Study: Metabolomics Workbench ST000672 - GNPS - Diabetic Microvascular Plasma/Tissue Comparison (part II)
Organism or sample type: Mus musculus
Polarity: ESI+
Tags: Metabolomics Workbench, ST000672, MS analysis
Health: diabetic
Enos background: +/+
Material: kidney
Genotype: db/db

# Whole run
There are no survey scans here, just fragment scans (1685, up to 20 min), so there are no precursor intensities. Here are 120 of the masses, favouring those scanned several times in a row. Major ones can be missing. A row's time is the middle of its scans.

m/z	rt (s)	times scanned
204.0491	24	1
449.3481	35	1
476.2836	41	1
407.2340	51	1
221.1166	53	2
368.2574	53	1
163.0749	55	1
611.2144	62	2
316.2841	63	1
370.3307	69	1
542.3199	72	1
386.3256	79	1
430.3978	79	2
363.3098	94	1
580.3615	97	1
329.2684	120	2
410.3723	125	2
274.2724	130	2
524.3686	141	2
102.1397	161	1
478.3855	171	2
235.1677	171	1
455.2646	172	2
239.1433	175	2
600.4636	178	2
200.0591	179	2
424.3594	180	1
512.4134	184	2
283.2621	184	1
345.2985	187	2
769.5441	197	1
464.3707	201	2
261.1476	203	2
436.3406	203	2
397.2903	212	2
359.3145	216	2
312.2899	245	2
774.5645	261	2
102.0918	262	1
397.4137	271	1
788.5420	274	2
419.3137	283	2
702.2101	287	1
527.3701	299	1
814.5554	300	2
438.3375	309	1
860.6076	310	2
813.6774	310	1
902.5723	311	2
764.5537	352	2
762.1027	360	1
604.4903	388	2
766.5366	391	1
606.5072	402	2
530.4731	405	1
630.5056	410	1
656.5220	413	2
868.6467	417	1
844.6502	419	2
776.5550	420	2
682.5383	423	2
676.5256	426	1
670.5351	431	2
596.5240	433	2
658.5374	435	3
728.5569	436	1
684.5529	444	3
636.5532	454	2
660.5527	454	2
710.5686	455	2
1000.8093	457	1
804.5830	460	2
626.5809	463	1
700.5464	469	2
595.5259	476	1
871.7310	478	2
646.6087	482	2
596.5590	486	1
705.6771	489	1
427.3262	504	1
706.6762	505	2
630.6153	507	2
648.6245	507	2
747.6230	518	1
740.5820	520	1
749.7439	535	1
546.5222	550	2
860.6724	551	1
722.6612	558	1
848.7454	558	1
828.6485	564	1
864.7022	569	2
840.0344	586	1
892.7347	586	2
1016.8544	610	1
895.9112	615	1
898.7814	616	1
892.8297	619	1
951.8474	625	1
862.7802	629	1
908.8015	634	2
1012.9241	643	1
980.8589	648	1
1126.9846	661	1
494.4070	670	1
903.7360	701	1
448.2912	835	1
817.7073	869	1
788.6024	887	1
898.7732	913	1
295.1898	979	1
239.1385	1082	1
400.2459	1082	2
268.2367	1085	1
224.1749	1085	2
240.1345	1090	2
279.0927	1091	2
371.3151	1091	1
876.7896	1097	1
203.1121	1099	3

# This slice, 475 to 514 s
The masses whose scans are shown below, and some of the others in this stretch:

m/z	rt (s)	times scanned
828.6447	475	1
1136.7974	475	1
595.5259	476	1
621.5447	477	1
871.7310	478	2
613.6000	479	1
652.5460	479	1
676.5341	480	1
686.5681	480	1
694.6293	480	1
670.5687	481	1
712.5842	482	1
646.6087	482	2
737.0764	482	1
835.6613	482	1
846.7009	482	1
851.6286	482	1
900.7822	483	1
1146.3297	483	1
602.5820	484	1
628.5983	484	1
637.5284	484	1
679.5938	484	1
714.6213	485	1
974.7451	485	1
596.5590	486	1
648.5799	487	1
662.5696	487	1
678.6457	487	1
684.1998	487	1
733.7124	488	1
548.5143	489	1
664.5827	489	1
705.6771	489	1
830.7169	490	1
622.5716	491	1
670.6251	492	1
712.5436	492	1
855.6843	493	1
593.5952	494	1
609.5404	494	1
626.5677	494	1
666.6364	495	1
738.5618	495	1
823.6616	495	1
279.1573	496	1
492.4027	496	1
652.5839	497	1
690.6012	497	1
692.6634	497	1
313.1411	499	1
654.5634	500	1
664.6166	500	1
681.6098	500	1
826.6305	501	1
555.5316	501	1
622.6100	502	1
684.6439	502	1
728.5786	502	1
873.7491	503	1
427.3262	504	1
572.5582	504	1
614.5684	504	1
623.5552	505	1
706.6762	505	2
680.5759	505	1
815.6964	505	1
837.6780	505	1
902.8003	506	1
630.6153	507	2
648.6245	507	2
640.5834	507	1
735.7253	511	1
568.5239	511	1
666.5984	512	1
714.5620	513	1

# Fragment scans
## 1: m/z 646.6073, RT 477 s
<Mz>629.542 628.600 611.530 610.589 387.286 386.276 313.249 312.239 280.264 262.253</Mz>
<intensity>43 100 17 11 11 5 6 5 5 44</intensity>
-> Ion C42H80NO3+, likely [M+H]+ of C42H79NO3; structure open. This scan alone may not settle the call. Confidence 0.75.
Peaks: m/z 262.253 C18H32N+ | m/z 280.264 C18H34NO+ | m/z 610.589 C42H76NO+ | m/z 628.600 C42H78NO2+

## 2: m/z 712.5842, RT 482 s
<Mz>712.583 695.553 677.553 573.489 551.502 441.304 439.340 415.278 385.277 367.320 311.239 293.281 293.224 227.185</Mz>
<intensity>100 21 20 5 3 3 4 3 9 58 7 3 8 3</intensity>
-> Level 3: DG 20:1_22:6 | C45H74O5 | [M+NH4]+.
Peaks: m/z 311.239 C22H31O+ | m/z 367.320 C23H43O3+ | m/z 385.277 C28H35N+• | m/z 439.340 C26H47O5+ | m/z 551.502 C35H67O4+ | m/z 573.489 C37H65O4+ | m/z 677.553 C45H73O4+ | m/z 712.583 precursor

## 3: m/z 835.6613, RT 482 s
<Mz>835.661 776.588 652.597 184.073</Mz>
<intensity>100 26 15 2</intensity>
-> Lipid SM 42:2;O2 (C47H93N2O6P, [M+Na]+); chains and positions are not fixed. Confidence 0.95.
Peaks: m/z 776.588 C44H84NNaO6P+ | m/z 835.661 precursor

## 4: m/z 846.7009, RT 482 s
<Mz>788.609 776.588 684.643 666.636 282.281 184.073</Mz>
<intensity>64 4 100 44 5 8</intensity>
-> Ion C48H96NO10+, likely [M+H]+ of C48H95NO10; structure open. This scan alone may not settle the call. Confidence 0.92.
Peaks: m/z 666.636 C42H84NO4+ | m/z 684.643 C46H84O3+•

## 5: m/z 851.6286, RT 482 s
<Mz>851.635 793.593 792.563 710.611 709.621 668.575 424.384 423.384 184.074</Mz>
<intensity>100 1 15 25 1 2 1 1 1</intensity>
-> Elutes with scan 3, and together they fit one molecule, C47H93N2O6P, as [M+Na]+ there and [M+K]+ here. Going by this scan only: Ion formula probably C48H92KO9+. This ion alone may not settle the call.

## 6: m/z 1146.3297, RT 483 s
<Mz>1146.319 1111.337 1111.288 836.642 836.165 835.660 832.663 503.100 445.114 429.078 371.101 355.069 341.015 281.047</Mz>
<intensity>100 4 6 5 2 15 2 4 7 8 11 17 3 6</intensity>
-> Reads as siloxane background ion. This scan alone may not settle the call. Confidence 0.93.

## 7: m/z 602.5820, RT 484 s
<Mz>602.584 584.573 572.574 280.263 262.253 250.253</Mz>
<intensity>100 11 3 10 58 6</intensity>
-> A weak lead: Cer 40:2;O2, C40H77NO3, [M+H-H2O]+. Confidence 0.66.
Peaks: m/z 250.253 C17H32N+ | m/z 262.253 C18H32N+ | m/z 280.263 C18H34NO+ | m/z 572.574 C39H74NO+ | m/z 602.584 precursor

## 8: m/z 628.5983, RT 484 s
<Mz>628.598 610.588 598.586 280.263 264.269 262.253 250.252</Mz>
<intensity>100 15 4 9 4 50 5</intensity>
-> Comes out with scan 1, and together they fit one molecule, C42H79NO3, as [M+H]+ there and [M+H-H2O]+ here. A weak lead: Cer 42:3;O2, C42H79NO3, [M+H-H2O]+. Confidence 0.50.
Peaks: m/z 250.252 C17H32N+ | m/z 262.253 C18H32N+ | m/z 264.269 C18H34N+ | m/z 280.263 C18H34NO+ | m/z 628.598 precursor

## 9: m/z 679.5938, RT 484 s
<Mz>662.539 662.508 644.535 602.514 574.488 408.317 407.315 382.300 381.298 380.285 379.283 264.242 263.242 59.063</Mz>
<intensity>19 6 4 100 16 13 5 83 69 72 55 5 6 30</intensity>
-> Ion formula probably C41H79N2O5+. This ion alone may not settle the call.

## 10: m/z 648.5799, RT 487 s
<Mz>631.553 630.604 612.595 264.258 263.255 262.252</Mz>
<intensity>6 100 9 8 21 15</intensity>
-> Reads as inorganic or metal-containing ion. Confidence 0.80.

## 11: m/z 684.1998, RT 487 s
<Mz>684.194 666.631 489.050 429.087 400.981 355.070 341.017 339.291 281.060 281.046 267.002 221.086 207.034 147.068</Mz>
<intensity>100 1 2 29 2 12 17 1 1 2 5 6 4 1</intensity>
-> Reads as siloxane background ion. Confidence 0.95.

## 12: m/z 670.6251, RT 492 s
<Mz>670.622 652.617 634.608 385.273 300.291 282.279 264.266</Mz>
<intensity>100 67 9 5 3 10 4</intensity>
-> Reads as inorganic or metal-containing ion. Confidence 0.80.

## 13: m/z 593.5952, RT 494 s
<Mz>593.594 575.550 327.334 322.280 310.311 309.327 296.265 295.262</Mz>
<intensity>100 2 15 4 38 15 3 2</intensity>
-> [M+H]+ of C38H76N2O2; a weak lead is CCCCCCCCCCCCCCCCCC(=O)NCCNC(=O)CCCCCCCCCCCCCCCCC or something close to it. Confidence 0.61. Class: Fatty Acyls. This scan alone may not settle the call.
Peaks: m/z 295.262 C19H35O2+ | m/z 309.327 C20H41N2+ | m/z 310.311 C20H40NO+ | m/z 593.594 precursor

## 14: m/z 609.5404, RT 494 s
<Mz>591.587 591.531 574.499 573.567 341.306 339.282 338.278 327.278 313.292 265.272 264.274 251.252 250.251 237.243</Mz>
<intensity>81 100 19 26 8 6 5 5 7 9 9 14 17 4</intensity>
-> Ion formula probably C38H73O5+. This ion alone may not settle the call.

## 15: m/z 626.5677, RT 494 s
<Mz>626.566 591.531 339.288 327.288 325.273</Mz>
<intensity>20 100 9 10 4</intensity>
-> Ion C38H76NO5+, likely [M+NH4]+ of C38H72O5; structure open. Confidence 1.00. Class: Glycerolipids.
Peaks: m/z 325.273 C20H37O3+ | m/z 327.288 C20H39O3+ | m/z 339.288 C21H39O3+ | m/z 591.531 C38H71O4+ | m/z 626.566 precursor

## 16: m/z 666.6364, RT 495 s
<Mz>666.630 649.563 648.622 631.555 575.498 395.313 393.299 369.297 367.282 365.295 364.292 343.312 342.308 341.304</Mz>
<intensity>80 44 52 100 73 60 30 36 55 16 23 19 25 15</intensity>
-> Composition C42H84NO4+; not identified further. This scan alone may not settle the call.

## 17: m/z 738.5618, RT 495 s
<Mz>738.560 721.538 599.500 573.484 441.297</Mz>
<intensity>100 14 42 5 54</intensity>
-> Candidate ion formulas, none certain: C44H77NNaO6+ 0.12. Neutral losses: NH3 to 721.538.

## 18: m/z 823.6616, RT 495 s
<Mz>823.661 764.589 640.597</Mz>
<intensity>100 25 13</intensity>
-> Ion C46H93N2NaO6P+, likely [M+Na]+ of C46H93N2O6P; structure open. Confidence 0.99. Class: Sphingolipids.
Peaks: m/z 764.589 C43H84NNaO6P+ | m/z 823.661 precursor

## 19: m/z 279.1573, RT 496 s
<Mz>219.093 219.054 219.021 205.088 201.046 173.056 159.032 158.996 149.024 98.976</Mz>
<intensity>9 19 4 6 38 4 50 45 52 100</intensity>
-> Reads as calcium adduct ion (CaC10H27N2O4+). Confidence 0.73.

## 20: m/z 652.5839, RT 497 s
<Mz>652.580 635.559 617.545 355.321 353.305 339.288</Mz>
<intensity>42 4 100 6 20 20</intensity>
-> Fragments are those of a diacylglycerol. Mass fits DG 18:1_19:1, C40H74O5, as [M+NH4]+.
Peaks: m/z 339.288 C21H39O3+ | m/z 353.305 C22H41O3+ | m/z 355.321 C22H43O3+ | m/z 635.559 C40H75O5+ | m/z 652.580 precursor

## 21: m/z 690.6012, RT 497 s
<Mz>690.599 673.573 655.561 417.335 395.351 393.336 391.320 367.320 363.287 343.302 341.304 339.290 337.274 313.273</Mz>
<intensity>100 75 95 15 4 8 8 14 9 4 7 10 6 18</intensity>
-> Composition C43H80NO5+; not identified further. Confidence 0.99. Class: Glycerolipids.
Peaks: m/z 313.273 C19H37O3+ | m/z 337.274 C21H37O3+ | m/z 339.290 C21H39O3+ | m/z 341.304 C21H41O3+ | m/z 363.287 C23H39O3+ | m/z 367.320 C23H43O3+ | m/z 391.320 C25H43O3+ | m/z 393.336 C25H45O3+ | m/z 395.351 C25H47O3+ | m/z 417.335 C27H45O3+ | m/z 673.573 C43H77O5+ | m/z 690.599 precursor

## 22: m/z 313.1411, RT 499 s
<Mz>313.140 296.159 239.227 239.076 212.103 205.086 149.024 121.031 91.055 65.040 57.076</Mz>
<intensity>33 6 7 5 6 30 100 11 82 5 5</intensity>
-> Likely Benzyl butyl phthalate, CCCCOC(=O)c1ccccc1C(=O)OCc1ccccc1 or a close isomer (C19H20O4, [M+H]+). Confidence 0.81. Class: Benzene and substituted derivatives.
Peaks: m/z 91.055 C7H7+ | m/z 149.024 C8H5O3+ | m/z 205.086 C12H13O3+ | m/z 313.140 precursor
Chance of each structure for C19H20O4 [M+H]+: Benzyl butyl phthalate, CCCCOC(=O)c1ccccc1C(=O)OCc1ccccc1 (0.45) | other (0.55)

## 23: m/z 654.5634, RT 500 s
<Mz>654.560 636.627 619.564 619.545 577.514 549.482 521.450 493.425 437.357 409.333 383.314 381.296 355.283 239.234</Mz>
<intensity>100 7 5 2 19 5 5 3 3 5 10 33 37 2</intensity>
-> triacylglycerol; TG 36:1; C39H72O6; [M+NH4]+.
Peaks: m/z 355.283 C21H39O4+ | m/z 383.314 C23H43O4+ | m/z 409.333 C25H45O4+ | m/z 493.425 C31H57O4+ | m/z 654.560 precursor

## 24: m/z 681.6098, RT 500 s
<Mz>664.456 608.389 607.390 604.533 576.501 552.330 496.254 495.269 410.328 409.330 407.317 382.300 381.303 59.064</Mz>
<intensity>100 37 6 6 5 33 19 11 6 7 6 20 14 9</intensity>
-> Ion formula probably C41H81N2O5+. This ion alone may not settle the call. Much of the strong signal is not assigned to this ion.

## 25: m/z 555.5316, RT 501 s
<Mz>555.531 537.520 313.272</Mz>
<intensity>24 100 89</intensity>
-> Composition C35H71O4+; not identified further. This ion alone may not settle the call.

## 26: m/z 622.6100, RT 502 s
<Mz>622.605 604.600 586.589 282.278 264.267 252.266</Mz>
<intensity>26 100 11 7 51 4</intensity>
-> The fragments point to ceramide: Cer 18:1;O2/22:0, C40H79NO3, [M+H]+.
Peaks: m/z 264.267 C18H34N+ | m/z 282.278 C18H36NO+ | m/z 586.589 C40H76NO+ | m/z 604.600 C40H78NO2+

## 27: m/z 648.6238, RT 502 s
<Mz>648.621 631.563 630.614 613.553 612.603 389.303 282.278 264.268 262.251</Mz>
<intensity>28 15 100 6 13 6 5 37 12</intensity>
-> Cer 42:2;O2, C42H81NO3, [M+H]+; ceramide by its class-specific fragments.
Peaks: m/z 262.251 C18H32N+ | m/z 264.268 C18H34N+ | m/z 282.278 C18H36NO+

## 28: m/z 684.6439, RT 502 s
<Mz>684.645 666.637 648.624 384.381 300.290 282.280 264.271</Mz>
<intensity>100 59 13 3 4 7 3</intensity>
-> Candidate ion formulas, none certain: C42H86NO5+ 0.75. If right, neutral C42H85NO5, [M+H]+. Under C42H86NO5+: assigned ions: 666.637 C42H84NO4+, 384.381 C24H50NO2+, 300.290 C18H38NO2+, 282.280 C18H36NO+. Neutral losses: H2O to 666.637, 2 H2O to 648.624.

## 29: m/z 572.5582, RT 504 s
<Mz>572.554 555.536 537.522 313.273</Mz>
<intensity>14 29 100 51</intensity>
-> Ion formula probably C35H74NO4+.
Peaks: m/z 313.273 C19H37O3+ | m/z 537.522 C35H69O3+ | m/z 555.536 C35H71O4+

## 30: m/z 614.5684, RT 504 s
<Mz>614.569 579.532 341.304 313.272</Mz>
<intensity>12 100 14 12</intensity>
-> Ion formula probably C37H76NO5+.
Peaks: m/z 313.272 C19H37O3+ | m/z 341.304 C21H41O3+ | m/z 579.532 C37H71O4+ | m/z 614.569 precursor

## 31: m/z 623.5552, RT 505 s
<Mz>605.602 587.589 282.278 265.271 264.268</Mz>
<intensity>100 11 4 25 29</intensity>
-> Ion formula probably C39H75O5+. Much of the strong signal is not assigned to this ion.

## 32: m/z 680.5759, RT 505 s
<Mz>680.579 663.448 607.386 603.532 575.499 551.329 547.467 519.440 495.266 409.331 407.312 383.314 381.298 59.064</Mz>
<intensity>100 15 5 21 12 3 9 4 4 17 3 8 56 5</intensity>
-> Lipid: TG 38:2 (C41H74O6, [M+NH4]+).
Peaks: m/z 381.298 C23H41O4+ | m/z 383.314 C23H43O4+ | m/z 409.331 C25H45O4+ | m/z 519.440 C33H59O4+ | m/z 603.532 C39H71O4+ | m/z 680.579 precursor

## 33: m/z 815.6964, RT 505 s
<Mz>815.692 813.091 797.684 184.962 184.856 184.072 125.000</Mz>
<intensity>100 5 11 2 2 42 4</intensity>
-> [M+H]+ of SM 42:1;O2, C47H95N2O6P (rule-based lipid annotation).
Peaks: m/z 125.000 C2H6O4P+ | m/z 184.072 C5H15NO4P+ | m/z 815.692 precursor

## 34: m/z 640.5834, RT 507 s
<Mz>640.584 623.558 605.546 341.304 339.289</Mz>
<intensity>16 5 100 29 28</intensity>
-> Fragments are those of a diacylglycerol. Mass fits DG 18:0_18:1, C39H74O5, as [M+NH4]+.
Peaks: m/z 339.289 C21H39O3+ | m/z 341.304 C21H41O3+ | m/z 623.558 C39H75O5+ | m/z 640.584 precursor

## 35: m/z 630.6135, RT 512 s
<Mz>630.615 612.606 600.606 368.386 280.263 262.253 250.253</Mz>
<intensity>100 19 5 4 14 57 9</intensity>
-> Comes out with scan 27, and together they fit one molecule, C42H81NO3, as [M+H]+ there and [M+H-H2O]+ here. The ion is then C42H80NO2+.
Peaks: m/z 250.253 C17H32N+ | m/z 262.253 C18H32N+ | m/z 280.263 C18H34NO+ | m/z 600.606 C41H78NO+ | m/z 612.606 C42H78NO+ | m/z 630.615 precursor

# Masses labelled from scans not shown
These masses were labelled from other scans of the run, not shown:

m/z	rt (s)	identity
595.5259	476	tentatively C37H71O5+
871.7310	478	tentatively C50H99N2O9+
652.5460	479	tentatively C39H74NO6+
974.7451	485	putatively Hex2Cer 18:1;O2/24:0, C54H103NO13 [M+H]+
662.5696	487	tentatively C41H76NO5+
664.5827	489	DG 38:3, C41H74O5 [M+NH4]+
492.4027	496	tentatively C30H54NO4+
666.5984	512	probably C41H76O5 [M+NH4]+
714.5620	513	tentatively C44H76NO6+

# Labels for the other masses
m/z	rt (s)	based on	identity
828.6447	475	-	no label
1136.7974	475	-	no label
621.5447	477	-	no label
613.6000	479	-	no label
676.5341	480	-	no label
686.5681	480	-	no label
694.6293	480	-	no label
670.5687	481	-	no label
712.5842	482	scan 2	DG 20:1_22:6, C45H74O5 [M+NH4]+
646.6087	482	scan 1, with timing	probably [M+H]+ of the molecule that gives 628.5983 (tentatively Cer 42:3;O2)
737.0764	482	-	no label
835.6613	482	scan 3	SM 42:2;O2, C47H93N2O6P [M+Na]+
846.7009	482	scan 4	probably C48H95NO10 [M+H]+
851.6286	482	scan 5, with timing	tentatively C48H92KO9+, though it may just be [M+K]+ of the molecule that gives 835.6613 (SM 42:2;O2)
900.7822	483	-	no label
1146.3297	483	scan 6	probably a siloxane background ion
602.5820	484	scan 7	tentatively Cer 40:2;O2, C40H77NO3 [M+H-H2O]+
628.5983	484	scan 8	tentatively Cer 42:3;O2, C42H79NO3 [M+H-H2O]+
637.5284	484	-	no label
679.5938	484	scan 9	tentatively C41H79N2O5+
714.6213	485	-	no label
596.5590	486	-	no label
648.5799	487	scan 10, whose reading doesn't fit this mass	no label
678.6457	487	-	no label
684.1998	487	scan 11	probably a siloxane background ion
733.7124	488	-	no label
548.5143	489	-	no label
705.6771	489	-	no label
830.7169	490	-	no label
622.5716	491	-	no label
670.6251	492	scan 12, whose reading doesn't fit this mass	no label
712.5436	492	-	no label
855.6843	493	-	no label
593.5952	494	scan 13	tentatively CCCCCCCCCCCCCCCCCC(=O)NCCNC(=O)CCCCCCCCCCCCCCCCC or an isomer, C38H76N2O2 [M+H]+, usually a lab contaminant
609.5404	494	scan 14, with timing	probably [M+H]+ of the molecule that gives 626.5677 (C38H72O5)
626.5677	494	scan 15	probably C38H72O5 [M+NH4]+
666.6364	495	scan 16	probably C42H84NO4+
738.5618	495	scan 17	no label
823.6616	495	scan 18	probably C46H93N2O6P [M+Na]+
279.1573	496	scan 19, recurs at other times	probably a calcium adduct ion (perhaps background, or a peak's tail)
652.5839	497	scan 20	DG 18:1_19:1, C40H74O5 [M+NH4]+
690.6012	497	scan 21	C43H80NO5+
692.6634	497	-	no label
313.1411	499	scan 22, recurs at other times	likely Benzyl butyl phthalate or an isomer, C19H20O4 [M+H]+, usually a lab contaminant (perhaps background, or a peak's tail)
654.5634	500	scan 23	TG 36:1, C39H72O6 [M+NH4]+
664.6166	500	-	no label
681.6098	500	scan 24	tentatively C41H81N2O5+ (the spectrum may be mixed)
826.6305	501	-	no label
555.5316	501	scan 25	probably C35H71O4+
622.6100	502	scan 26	Cer 18:1;O2/22:0, C40H79NO3 [M+H]+
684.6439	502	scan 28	no label
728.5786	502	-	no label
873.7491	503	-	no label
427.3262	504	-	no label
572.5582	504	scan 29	tentatively C35H74NO4+
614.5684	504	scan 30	tentatively C37H76NO5+
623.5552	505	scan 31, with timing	probably [M+H]+ of the molecule that gives 640.5834 (DG 18:0_18:1)
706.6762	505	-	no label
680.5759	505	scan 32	TG 38:2, C41H74O6 [M+NH4]+
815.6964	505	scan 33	SM 42:1;O2, C47H95N2O6P [M+H]+
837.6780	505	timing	probably [M+Na]+ of the molecule that gives 815.6964 (SM 42:1;O2)
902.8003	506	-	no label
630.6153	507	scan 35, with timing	probably [M+H-H2O]+ of the molecule that gives 648.6245 (Cer 42:2;O2)
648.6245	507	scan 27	Cer 42:2;O2, C42H81NO3 [M+H]+
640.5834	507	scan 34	DG 18:0_18:1, C39H74O5 [M+NH4]+
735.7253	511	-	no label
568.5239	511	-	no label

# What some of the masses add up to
- At 484 s, 2 masses probably come from one molecule, tentatively Cer 42:3;O2 (C42H79NO3): 628.5983 [M+H-H2O]+ and 646.6087 [M+H]+.
- At 494 s, 2 masses probably come from one molecule, C38H72O5: 626.5677 [M+NH4]+ and 609.5404 [M+H]+.
- At 505 s, 2 masses probably come from one molecule, SM 42:1;O2 (C47H95N2O6P): 815.6964 [M+H]+ and 837.6780 [M+Na]+.
- At 507 s, 2 masses probably come from one molecule, Cer 42:2;O2 (C42H81NO3): 648.6245 [M+H]+ and 630.6153 [M+H-H2O]+.
- At 507 s, 2 masses probably come from one molecule, DG 18:0_18:1 (C39H74O5): 640.5834 [M+NH4]+ and 623.5552 [M+H]+.